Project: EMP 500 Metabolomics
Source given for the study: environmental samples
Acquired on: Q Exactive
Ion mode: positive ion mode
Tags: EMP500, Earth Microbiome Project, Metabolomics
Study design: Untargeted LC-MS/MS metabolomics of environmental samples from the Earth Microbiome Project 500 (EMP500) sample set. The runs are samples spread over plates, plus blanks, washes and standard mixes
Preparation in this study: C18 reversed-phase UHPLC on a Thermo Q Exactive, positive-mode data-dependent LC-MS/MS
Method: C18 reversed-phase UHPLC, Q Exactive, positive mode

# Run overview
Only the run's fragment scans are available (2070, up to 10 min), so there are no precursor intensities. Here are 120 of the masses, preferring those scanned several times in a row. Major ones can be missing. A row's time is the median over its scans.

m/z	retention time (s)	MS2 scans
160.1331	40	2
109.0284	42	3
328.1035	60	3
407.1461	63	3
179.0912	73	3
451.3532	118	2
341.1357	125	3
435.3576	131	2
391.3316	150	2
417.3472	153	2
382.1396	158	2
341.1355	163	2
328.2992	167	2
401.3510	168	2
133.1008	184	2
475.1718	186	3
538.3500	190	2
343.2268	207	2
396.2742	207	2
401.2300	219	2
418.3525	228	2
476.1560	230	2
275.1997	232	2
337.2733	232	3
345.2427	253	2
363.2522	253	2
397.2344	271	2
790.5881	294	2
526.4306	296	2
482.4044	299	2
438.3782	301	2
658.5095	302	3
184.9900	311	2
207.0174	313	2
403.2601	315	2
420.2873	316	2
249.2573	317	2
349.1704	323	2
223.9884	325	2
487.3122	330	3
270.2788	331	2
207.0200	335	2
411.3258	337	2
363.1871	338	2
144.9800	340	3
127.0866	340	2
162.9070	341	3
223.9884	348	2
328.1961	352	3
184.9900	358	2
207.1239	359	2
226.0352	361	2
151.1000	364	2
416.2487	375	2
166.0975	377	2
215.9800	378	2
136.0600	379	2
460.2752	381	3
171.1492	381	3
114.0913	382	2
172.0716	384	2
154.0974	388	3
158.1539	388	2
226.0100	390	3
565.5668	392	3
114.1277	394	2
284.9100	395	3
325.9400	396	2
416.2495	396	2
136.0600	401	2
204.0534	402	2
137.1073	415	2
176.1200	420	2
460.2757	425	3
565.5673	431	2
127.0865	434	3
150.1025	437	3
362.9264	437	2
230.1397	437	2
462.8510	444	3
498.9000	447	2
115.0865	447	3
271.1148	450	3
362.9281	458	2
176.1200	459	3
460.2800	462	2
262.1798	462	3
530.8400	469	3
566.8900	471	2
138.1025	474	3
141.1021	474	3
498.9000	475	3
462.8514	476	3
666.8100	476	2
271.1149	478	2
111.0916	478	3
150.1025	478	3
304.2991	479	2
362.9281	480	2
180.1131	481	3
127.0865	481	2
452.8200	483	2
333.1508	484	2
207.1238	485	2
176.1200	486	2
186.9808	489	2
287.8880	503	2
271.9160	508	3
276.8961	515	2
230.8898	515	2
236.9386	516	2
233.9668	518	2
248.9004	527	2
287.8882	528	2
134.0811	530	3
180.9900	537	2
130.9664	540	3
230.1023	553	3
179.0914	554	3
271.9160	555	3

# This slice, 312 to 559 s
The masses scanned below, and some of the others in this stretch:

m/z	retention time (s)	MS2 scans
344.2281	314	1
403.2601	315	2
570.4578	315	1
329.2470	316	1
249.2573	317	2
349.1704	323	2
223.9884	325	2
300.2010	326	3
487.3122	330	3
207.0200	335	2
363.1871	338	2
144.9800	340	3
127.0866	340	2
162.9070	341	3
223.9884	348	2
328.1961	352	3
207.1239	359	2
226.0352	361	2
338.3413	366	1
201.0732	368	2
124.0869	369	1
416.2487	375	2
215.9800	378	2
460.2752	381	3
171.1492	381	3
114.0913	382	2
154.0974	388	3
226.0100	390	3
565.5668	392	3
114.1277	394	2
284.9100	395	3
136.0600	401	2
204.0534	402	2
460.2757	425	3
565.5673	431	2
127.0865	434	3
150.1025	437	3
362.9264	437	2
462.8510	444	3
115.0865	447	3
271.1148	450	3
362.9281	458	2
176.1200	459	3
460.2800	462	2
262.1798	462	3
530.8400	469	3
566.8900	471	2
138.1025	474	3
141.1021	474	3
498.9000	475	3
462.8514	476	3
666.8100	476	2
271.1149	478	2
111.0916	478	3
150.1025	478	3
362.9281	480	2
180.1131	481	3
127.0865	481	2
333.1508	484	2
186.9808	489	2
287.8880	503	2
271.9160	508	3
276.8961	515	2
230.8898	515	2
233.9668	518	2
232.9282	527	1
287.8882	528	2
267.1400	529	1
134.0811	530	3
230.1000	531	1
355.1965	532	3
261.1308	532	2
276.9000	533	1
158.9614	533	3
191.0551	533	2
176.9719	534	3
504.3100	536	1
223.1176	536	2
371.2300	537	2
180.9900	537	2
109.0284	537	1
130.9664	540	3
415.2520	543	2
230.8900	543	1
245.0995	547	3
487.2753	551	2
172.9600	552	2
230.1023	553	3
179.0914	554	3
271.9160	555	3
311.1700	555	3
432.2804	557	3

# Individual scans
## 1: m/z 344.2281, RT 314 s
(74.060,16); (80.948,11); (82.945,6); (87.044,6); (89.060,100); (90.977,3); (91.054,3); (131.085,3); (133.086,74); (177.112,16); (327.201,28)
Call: heptaethylene glycol, OCCOCCOCCOCCOCCOCCOCCO; C14H30O8, [M+NH4]+. No standard was run. Likely class: Organooxygen compounds.
Fragment ions:
87.044 C4H7O2+
89.060 C4H9O2+ (*CCOCCO)
133.086 C6H13O3+ (*CCOCCOCCO)
177.112 C8H17O4+ (*CCOCCOCCOCCO)
327.201 C14H31O8+
Chance of each structure for C14H30O8 [M+NH4]+:
heptaethylene glycol, OCCOCCOCCOCCOCCOCCOCCO 93%
none of these 7%

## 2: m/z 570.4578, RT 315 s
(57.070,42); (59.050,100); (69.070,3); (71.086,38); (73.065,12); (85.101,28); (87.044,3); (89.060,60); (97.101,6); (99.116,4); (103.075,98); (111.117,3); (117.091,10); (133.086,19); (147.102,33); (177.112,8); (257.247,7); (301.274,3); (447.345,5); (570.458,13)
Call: Level 3: related to the [M+NH4]+ ion of Polidocanol, CCCCCCCCCCCCOCCOCCOCCOCCOCCOCCOCCOCCOCCO, with -CH2O (-30.0106 Da). Formula C29H60O9, [M+NH4]+. Treat the relationship as a lead only.
Fragment ions:
57.070 C4H9+
59.050 C3H7O+
69.070 C5H9+
71.086 C5H11+
73.065 C4H9O+
85.101 C6H13+
87.044 C4H7O2+
89.060 C4H9O2+
97.101 C7H13+
99.116 C7H15+
103.075 C5H11O2+
111.117 C8H15+
117.091 C6H13O2+
133.086 C6H13O3+
147.102 C7H15O3+
177.112 C8H17O4+
257.247 C16H33O2+
301.274 C18H37O3+
570.458 C29H64NO9+ precursor

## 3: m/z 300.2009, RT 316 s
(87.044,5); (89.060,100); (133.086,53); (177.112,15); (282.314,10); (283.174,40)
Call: Hexaethylene glycol, OCCOCCOCCOCCOCCOCCO; C12H26O7, [M+NH4]+. No standard was run. Likely class: Organooxygen compounds.
Fragment ions:
87.044 C4H7O2+
89.060 C4H9O2+ (*CCOCCO)
133.086 C6H13O3+ (*CCOCCOCCO)
283.174 C12H27O7+
Chance of each structure for C12H26O7 [M+NH4]+:
Hexaethylene glycol, OCCOCCOCCOCCOCCOCCO 94%
none of these 6%

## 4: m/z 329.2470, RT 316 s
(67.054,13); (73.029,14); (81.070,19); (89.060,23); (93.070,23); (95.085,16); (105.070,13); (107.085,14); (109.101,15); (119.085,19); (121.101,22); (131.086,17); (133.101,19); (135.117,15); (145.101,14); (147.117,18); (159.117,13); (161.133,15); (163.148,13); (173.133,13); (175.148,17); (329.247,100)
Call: Composition C22H33O2+; not identified further.
Fragment ions:
67.054 C5H7+
73.029 C3H5O2+
81.070 C6H9+
93.070 C7H9+
95.085 C7H11+
105.070 C8H9+
107.085 C8H11+
109.101 C8H13+
119.085 C9H11+
121.101 C9H13+
131.086 C10H11+
133.101 C10H13+
135.117 C10H15+
145.101 C11H13+
147.117 C11H15+
159.117 C12H15+
161.133 C12H17+
163.148 C12H19+
173.133 C13H17+
175.148 C13H19+
329.247 C22H33O2+ precursor

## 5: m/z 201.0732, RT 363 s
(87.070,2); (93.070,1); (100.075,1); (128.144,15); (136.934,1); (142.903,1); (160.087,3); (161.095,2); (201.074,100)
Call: Ion formula probably C7H14NaO5+. This ion alone may not settle the call.

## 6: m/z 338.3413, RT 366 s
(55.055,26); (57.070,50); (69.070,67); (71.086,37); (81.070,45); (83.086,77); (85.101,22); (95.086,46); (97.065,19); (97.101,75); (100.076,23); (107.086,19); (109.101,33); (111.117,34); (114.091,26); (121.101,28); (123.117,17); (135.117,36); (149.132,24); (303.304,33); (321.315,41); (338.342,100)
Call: Likely formula C22H43NO ([M+H]+, ion C22H44NO+). Likely class: Fatty Acyls.
Fragment ions:
55.055 C4H7+
57.070 C4H9+
69.070 C5H9+
71.086 C5H11+
81.070 C6H9+
83.086 C6H11+
85.101 C6H13+
95.086 C7H11+
97.065 C6H9O+
97.101 C7H13+
100.076 C5H10NO+
107.086 C8H11+
109.101 C8H13+
111.117 C8H15+
114.091 C6H12NO+
121.101 C9H13+
123.117 C9H15+
135.117 C10H15+
149.132 C11H17+
303.304 C22H39+
321.315 C22H41O+
338.342 C22H44NO+ precursor

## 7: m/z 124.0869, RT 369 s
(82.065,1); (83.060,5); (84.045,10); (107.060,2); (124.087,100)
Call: Composition C6H10N3+; not identified further.

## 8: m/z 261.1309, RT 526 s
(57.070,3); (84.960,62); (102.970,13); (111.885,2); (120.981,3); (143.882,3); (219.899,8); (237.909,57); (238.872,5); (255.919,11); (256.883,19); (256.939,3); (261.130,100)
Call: Composition C10H22NaO6+; not identified further. This ion alone may not settle the call. Some main peaks are unassigned, so the spectrum may be mixed.

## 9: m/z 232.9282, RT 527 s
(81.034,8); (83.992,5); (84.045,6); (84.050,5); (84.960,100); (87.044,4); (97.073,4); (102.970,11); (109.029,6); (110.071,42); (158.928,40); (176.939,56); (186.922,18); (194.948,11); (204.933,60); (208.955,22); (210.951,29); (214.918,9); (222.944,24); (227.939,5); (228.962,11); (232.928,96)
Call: Likely inorganic or metal-containing ion.

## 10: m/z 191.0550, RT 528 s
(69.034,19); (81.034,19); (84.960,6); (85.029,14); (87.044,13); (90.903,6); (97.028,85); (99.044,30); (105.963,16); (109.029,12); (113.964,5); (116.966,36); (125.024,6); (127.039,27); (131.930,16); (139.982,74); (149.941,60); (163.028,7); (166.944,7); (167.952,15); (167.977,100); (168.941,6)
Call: Ion formula probably C7H11O6+. Possibly formed in the source. Some main peaks are unassigned, so the spectrum may be mixed.

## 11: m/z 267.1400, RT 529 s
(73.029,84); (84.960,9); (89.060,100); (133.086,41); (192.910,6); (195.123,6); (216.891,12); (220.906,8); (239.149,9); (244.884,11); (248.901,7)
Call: By mass alone: 89.060 C4H9O2+, 73.029 C3H5O2+. Possible markers: 89.060 (polyethylene glycol unit).

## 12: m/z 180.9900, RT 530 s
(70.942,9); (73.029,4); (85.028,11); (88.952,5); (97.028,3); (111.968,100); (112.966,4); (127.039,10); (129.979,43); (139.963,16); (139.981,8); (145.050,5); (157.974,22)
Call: Likely inorganic or metal-containing ion.

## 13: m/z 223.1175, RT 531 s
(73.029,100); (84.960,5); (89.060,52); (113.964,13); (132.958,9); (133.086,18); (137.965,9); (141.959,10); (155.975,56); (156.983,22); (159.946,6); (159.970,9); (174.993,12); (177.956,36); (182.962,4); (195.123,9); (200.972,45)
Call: Tentatively 2-[2-[2-(2-hydroxyethoxy)ethoxy]ethoxy]ethyl formate, O=COCCOCCOCCOCCO or a related isomer (C9H18O6, [M+H]+). Some main peaks are unassigned, so the spectrum may be mixed.

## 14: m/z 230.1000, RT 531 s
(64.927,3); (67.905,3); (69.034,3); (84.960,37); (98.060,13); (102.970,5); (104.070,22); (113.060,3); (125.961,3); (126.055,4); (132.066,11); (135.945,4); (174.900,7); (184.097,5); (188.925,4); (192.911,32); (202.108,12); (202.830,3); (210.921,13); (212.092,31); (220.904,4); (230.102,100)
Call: By mass alone: 132.066 C5H10NO3+, 104.070 C4H10NO2+.

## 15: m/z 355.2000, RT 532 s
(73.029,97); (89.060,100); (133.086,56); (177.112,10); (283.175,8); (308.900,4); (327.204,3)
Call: Tentative formulas, best first: C17H33NaO4P+, score 0.22. By mass alone: 133.086 C6H13O3+, 89.060 C4H9O2+, 73.029 C3H5O2+. Possible markers: 133.086 (polyethylene glycol unit), 89.060 (polyethylene glycol unit).

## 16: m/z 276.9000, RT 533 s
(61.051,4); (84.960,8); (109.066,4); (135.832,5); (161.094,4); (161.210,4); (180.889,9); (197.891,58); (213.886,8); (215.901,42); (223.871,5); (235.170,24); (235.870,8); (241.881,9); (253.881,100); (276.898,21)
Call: Likely inorganic or metal-containing ion.

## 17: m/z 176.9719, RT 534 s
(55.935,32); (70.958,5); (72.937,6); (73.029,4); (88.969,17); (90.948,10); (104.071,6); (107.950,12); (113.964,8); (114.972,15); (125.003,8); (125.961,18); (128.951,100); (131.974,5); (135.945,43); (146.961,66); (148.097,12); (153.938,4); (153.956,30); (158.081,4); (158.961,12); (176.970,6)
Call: Likely inorganic or metal-containing ion.

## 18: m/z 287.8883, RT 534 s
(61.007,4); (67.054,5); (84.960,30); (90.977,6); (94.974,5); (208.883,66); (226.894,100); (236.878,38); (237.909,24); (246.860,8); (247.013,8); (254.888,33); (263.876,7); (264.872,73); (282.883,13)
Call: Likely inorganic or metal-containing ion.

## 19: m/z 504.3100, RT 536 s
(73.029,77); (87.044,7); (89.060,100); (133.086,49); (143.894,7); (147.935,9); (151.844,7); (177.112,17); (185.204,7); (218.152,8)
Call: By mass alone: 133.086 C6H13O3+, 89.060 C4H9O2+, 87.044 C4H7O2+, 73.029 C3H5O2+. Possible markers: 133.086 (polyethylene glycol unit), 89.060 (polyethylene glycol unit).

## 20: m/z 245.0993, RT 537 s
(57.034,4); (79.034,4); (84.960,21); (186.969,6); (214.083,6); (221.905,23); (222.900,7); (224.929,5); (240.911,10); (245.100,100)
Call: Likely inorganic or metal-containing ion. This scan alone may not settle the call.

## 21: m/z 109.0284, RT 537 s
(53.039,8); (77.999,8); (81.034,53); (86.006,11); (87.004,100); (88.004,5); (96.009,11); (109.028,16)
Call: Composition C6H5O2+; not identified further. Some main peaks are unassigned, so the spectrum may be mixed.

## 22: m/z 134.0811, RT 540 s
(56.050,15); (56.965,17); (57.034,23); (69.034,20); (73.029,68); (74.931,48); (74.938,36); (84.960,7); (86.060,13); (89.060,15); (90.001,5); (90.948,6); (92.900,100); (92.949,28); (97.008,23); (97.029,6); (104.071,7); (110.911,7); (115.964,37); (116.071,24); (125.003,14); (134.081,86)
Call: Composition C5H12NO3+; not identified further. Some main peaks are unassigned, so the spectrum may be mixed.

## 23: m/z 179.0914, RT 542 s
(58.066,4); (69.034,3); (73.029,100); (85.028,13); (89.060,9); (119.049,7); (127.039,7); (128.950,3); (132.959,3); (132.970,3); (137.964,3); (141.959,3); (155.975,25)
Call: Ion formula probably C7H15O5+.
Fragment ions:
73.029 C3H5O2+
85.028 C4H5O2+
89.060 C4H9O2+
127.039 C6H7O3+
Chance of each structure for C7H14O5 [M+H]+:
2-ethoxyoxane-3,4,5-triol, CCOC1OCC(O)C(O)C1O 14%
OCCOCCOC1OCCO1 (in silico) 7%
2-[2-(2-hydroxyethoxy)ethoxy]ethyl formate, O=COCCOCCOCCO 4%
4-(1,3-dioxolan-2-yl)butane-1,2,3-triol, OCC(O)C(O)CC1OCCO1 4%
none of these 71%

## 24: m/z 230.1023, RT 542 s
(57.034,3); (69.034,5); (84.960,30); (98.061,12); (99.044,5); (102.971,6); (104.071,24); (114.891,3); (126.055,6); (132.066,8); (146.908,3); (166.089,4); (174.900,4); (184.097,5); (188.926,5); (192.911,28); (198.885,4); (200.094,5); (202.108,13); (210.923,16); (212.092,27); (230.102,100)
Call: Composition C10H16NO5+; not identified further. This scan alone may not settle the call.
Fragment ions:
57.034 C3H5O+
69.034 C4H5O+
98.061 C5H8NO+
99.044 C5H7O2+
104.071 C4H10NO2+
126.055 C6H8NO2+
132.066 C5H10NO3+
184.097 C9H14NO3+
202.108 C9H16NO4+
212.092 C10H14NO4+
230.102 C10H16NO5+ precursor

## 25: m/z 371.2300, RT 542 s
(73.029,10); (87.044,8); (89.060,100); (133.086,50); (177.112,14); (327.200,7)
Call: [M+H]+ of C16H34O9; probably Octaethylene glycol, OCCOCCOCCOCCOCCOCCOCCOCCO or a near isomer.
Fragment ions:
73.029 C3H5O2+
87.044 C4H7O2+
89.060 C4H9O2+
133.086 C6H13O3+
177.112 C8H17O4+
327.200 C14H31O8+
Chance of each structure for C16H34O9 [M+H]+:
Octaethylene glycol, OCCOCCOCCOCCOCCOCCOCCOCCO 33%
none of these 67%

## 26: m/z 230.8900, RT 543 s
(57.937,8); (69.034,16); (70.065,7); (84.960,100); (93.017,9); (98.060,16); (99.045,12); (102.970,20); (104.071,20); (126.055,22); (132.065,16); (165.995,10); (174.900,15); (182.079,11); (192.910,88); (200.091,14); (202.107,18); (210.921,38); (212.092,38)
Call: Likely inorganic or metal-containing ion. This scan alone may not settle the call.

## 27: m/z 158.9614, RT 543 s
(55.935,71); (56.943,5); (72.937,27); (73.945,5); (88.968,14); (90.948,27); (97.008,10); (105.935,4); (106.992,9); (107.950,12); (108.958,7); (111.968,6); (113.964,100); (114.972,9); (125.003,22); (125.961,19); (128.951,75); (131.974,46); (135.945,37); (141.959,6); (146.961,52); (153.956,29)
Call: Likely salt cluster ion.

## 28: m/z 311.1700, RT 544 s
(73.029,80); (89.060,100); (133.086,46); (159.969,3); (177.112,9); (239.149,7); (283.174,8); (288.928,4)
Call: Tentatively O=COCCOCCOCCOCCOCCOCCO or a related isomer (C13H26O8, [M+H]+). Likely class: Carboxylic acids and derivatives.
Fragment ions:
73.029 C3H5O2+
89.060 C4H9O2+
133.086 C6H13O3+
177.112 C8H17O4+
239.149 C10H23O6+
283.174 C12H27O7+
Chance of each structure for C13H26O8 [M+H]+:
O=COCCOCCOCCOCCOCCOCCO 41%
O=C(O)CCOCCOCCOCCOCCOCCO 3%
none of these 56%

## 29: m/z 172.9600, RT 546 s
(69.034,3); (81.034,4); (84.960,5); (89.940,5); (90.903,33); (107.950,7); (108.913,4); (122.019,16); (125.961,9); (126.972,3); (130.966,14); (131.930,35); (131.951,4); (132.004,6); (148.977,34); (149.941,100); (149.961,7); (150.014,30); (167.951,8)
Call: Likely inorganic or metal-containing ion.

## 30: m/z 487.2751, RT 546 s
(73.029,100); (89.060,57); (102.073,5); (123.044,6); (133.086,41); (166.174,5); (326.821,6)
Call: Ion formula probably C21H43O12+.
Fragment ions:
73.029 C3H5O2+
89.060 C4H9O2+
123.044 C7H7O2+
133.086 C6H13O3+
Chance of each structure for C21H42O12 [M+H]+:
O=COCCOCCOCCOCCOCCOCCOCCOCCOCCOCCO (in silico) 14%
none of these 86%

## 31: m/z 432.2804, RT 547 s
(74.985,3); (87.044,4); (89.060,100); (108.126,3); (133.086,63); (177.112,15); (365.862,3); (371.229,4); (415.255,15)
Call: Likely Nonaethylene glycol, OCCOCCOCCOCCOCCOCCOCCOCCOCCO (C18H38O10, [M+NH4]+). Likely class: Organooxygen compounds.
Fragment ions:
87.044 C4H7O2+
89.060 C4H9O2+ (*CCOCCO)
133.086 C6H13O3+ (*CCOCCOCCO)
177.112 C8H17O4+ (*CCOCCOCCOCCO)
415.255 C18H39O10+
Chance of each structure for C18H38O10 [M+NH4]+:
Nonaethylene glycol, OCCOCCOCCOCCOCCOCCOCCOCCOCCO 88%
none of these 12%

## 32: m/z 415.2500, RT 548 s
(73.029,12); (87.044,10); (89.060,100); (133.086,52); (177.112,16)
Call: Tentative formulas, best first: C22H39O5S+, score 0.16. By mass alone: 133.086 C6H13O3+, 89.060 C4H9O2+, 87.044 C4H7O2+, 73.029 C3H5O2+. Possible markers: 133.086 (polyethylene glycol unit), 89.060 (polyethylene glycol unit).

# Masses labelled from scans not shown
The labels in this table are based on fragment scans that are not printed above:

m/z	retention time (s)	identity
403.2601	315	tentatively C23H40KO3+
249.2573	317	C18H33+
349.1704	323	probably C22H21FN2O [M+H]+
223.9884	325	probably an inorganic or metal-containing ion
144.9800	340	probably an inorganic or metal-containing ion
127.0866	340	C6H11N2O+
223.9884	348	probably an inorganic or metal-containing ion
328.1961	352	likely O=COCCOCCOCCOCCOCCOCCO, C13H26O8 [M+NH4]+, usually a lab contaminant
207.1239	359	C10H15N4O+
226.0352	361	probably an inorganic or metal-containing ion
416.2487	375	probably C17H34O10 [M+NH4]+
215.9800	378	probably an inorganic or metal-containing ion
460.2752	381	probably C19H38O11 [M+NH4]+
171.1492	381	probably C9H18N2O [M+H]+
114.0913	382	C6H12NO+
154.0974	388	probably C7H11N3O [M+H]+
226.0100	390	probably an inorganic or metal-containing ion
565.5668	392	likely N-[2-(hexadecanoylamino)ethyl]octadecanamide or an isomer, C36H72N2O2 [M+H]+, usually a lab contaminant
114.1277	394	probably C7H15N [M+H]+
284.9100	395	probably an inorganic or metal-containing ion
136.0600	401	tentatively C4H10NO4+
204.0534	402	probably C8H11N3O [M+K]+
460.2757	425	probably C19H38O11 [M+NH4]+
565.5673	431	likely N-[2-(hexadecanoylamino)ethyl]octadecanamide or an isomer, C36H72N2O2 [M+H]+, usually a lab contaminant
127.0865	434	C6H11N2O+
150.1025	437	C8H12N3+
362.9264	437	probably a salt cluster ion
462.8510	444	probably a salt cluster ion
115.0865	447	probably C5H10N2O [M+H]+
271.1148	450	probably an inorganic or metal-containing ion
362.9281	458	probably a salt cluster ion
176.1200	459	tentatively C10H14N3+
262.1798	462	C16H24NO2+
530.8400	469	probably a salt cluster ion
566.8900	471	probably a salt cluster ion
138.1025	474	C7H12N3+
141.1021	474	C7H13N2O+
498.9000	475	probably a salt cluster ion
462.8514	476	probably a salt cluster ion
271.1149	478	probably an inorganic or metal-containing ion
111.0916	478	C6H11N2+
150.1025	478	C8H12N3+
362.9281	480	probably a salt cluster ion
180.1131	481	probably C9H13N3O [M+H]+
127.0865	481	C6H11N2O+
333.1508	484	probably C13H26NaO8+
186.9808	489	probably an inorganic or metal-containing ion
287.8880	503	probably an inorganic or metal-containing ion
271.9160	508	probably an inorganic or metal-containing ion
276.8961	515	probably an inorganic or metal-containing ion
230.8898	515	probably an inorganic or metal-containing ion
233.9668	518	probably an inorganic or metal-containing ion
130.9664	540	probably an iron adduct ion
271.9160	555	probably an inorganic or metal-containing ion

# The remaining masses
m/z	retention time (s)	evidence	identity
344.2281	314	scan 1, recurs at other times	heptaethylene glycol, C14H30O8 [M+NH4]+, usually a lab contaminant (perhaps background, or a peak's tail)
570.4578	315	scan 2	probably C29H60O9 [M+NH4]+, in a PEG-type series, so probably a contaminant
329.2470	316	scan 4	C22H33O2+
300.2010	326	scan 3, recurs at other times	Hexaethylene glycol, C12H26O7 [M+NH4]+, usually a lab contaminant (perhaps background, or a peak's tail)
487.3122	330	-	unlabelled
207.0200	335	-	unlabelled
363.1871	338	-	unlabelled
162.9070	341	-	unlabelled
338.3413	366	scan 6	probably C22H43NO [M+H]+
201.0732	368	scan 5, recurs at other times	tentatively C7H14NaO5+ (perhaps background, or a peak's tail)
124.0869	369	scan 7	probably C6H10N3+
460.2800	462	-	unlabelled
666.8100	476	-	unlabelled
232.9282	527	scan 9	probably an inorganic or metal-containing ion
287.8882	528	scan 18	probably an inorganic or metal-containing ion
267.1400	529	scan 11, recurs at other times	unlabelled (perhaps background, or a peak's tail)
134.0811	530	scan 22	probably C5H12NO3+ (the spectrum may be mixed)
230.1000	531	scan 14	unlabelled
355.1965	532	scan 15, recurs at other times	unlabelled (perhaps background, or a peak's tail)
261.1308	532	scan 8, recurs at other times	probably C10H22NaO6+ (the spectrum may be mixed) (perhaps background, or a peak's tail)
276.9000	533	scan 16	probably an inorganic or metal-containing ion
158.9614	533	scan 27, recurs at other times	probably a salt cluster ion (perhaps background, or a peak's tail)
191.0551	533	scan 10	tentatively C7H11O6+ (the spectrum may be mixed)
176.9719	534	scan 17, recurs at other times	probably an inorganic or metal-containing ion (perhaps background, or a peak's tail)
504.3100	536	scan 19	unlabelled
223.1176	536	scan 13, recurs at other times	tentatively 2-[2-[2-(2-hydroxyethoxy)ethoxy]ethoxy]ethyl formate or an isomer, C9H18O6 [M+H]+ (the spectrum may be mixed), usually a lab contaminant (perhaps background, or a peak's tail)
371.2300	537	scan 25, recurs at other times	likely Octaethylene glycol or an isomer, C16H34O9 [M+H]+, usually a lab contaminant (perhaps background, or a peak's tail)
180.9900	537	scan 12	probably an inorganic or metal-containing ion
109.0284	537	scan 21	probably C6H5O2+ (the spectrum may be mixed)
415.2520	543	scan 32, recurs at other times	unlabelled (perhaps background, or a peak's tail)
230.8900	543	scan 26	probably an inorganic or metal-containing ion
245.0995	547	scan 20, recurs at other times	probably an inorganic or metal-containing ion (perhaps background, or a peak's tail)
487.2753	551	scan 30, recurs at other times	tentatively C21H43O12+ (perhaps background, or a peak's tail)
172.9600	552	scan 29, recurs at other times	probably an inorganic or metal-containing ion (perhaps background, or a peak's tail)
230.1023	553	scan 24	probably C10H16NO5+
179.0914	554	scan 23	tentatively C7H15O5+
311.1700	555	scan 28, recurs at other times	tentatively O=COCCOCCOCCOCCOCCOCCO or an isomer, C13H26O8 [M+H]+, usually a lab contaminant (perhaps background, or a peak's tail)
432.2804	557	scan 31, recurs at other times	likely Nonaethylene glycol, C18H38O10 [M+NH4]+, usually a lab contaminant (perhaps background, or a peak's tail)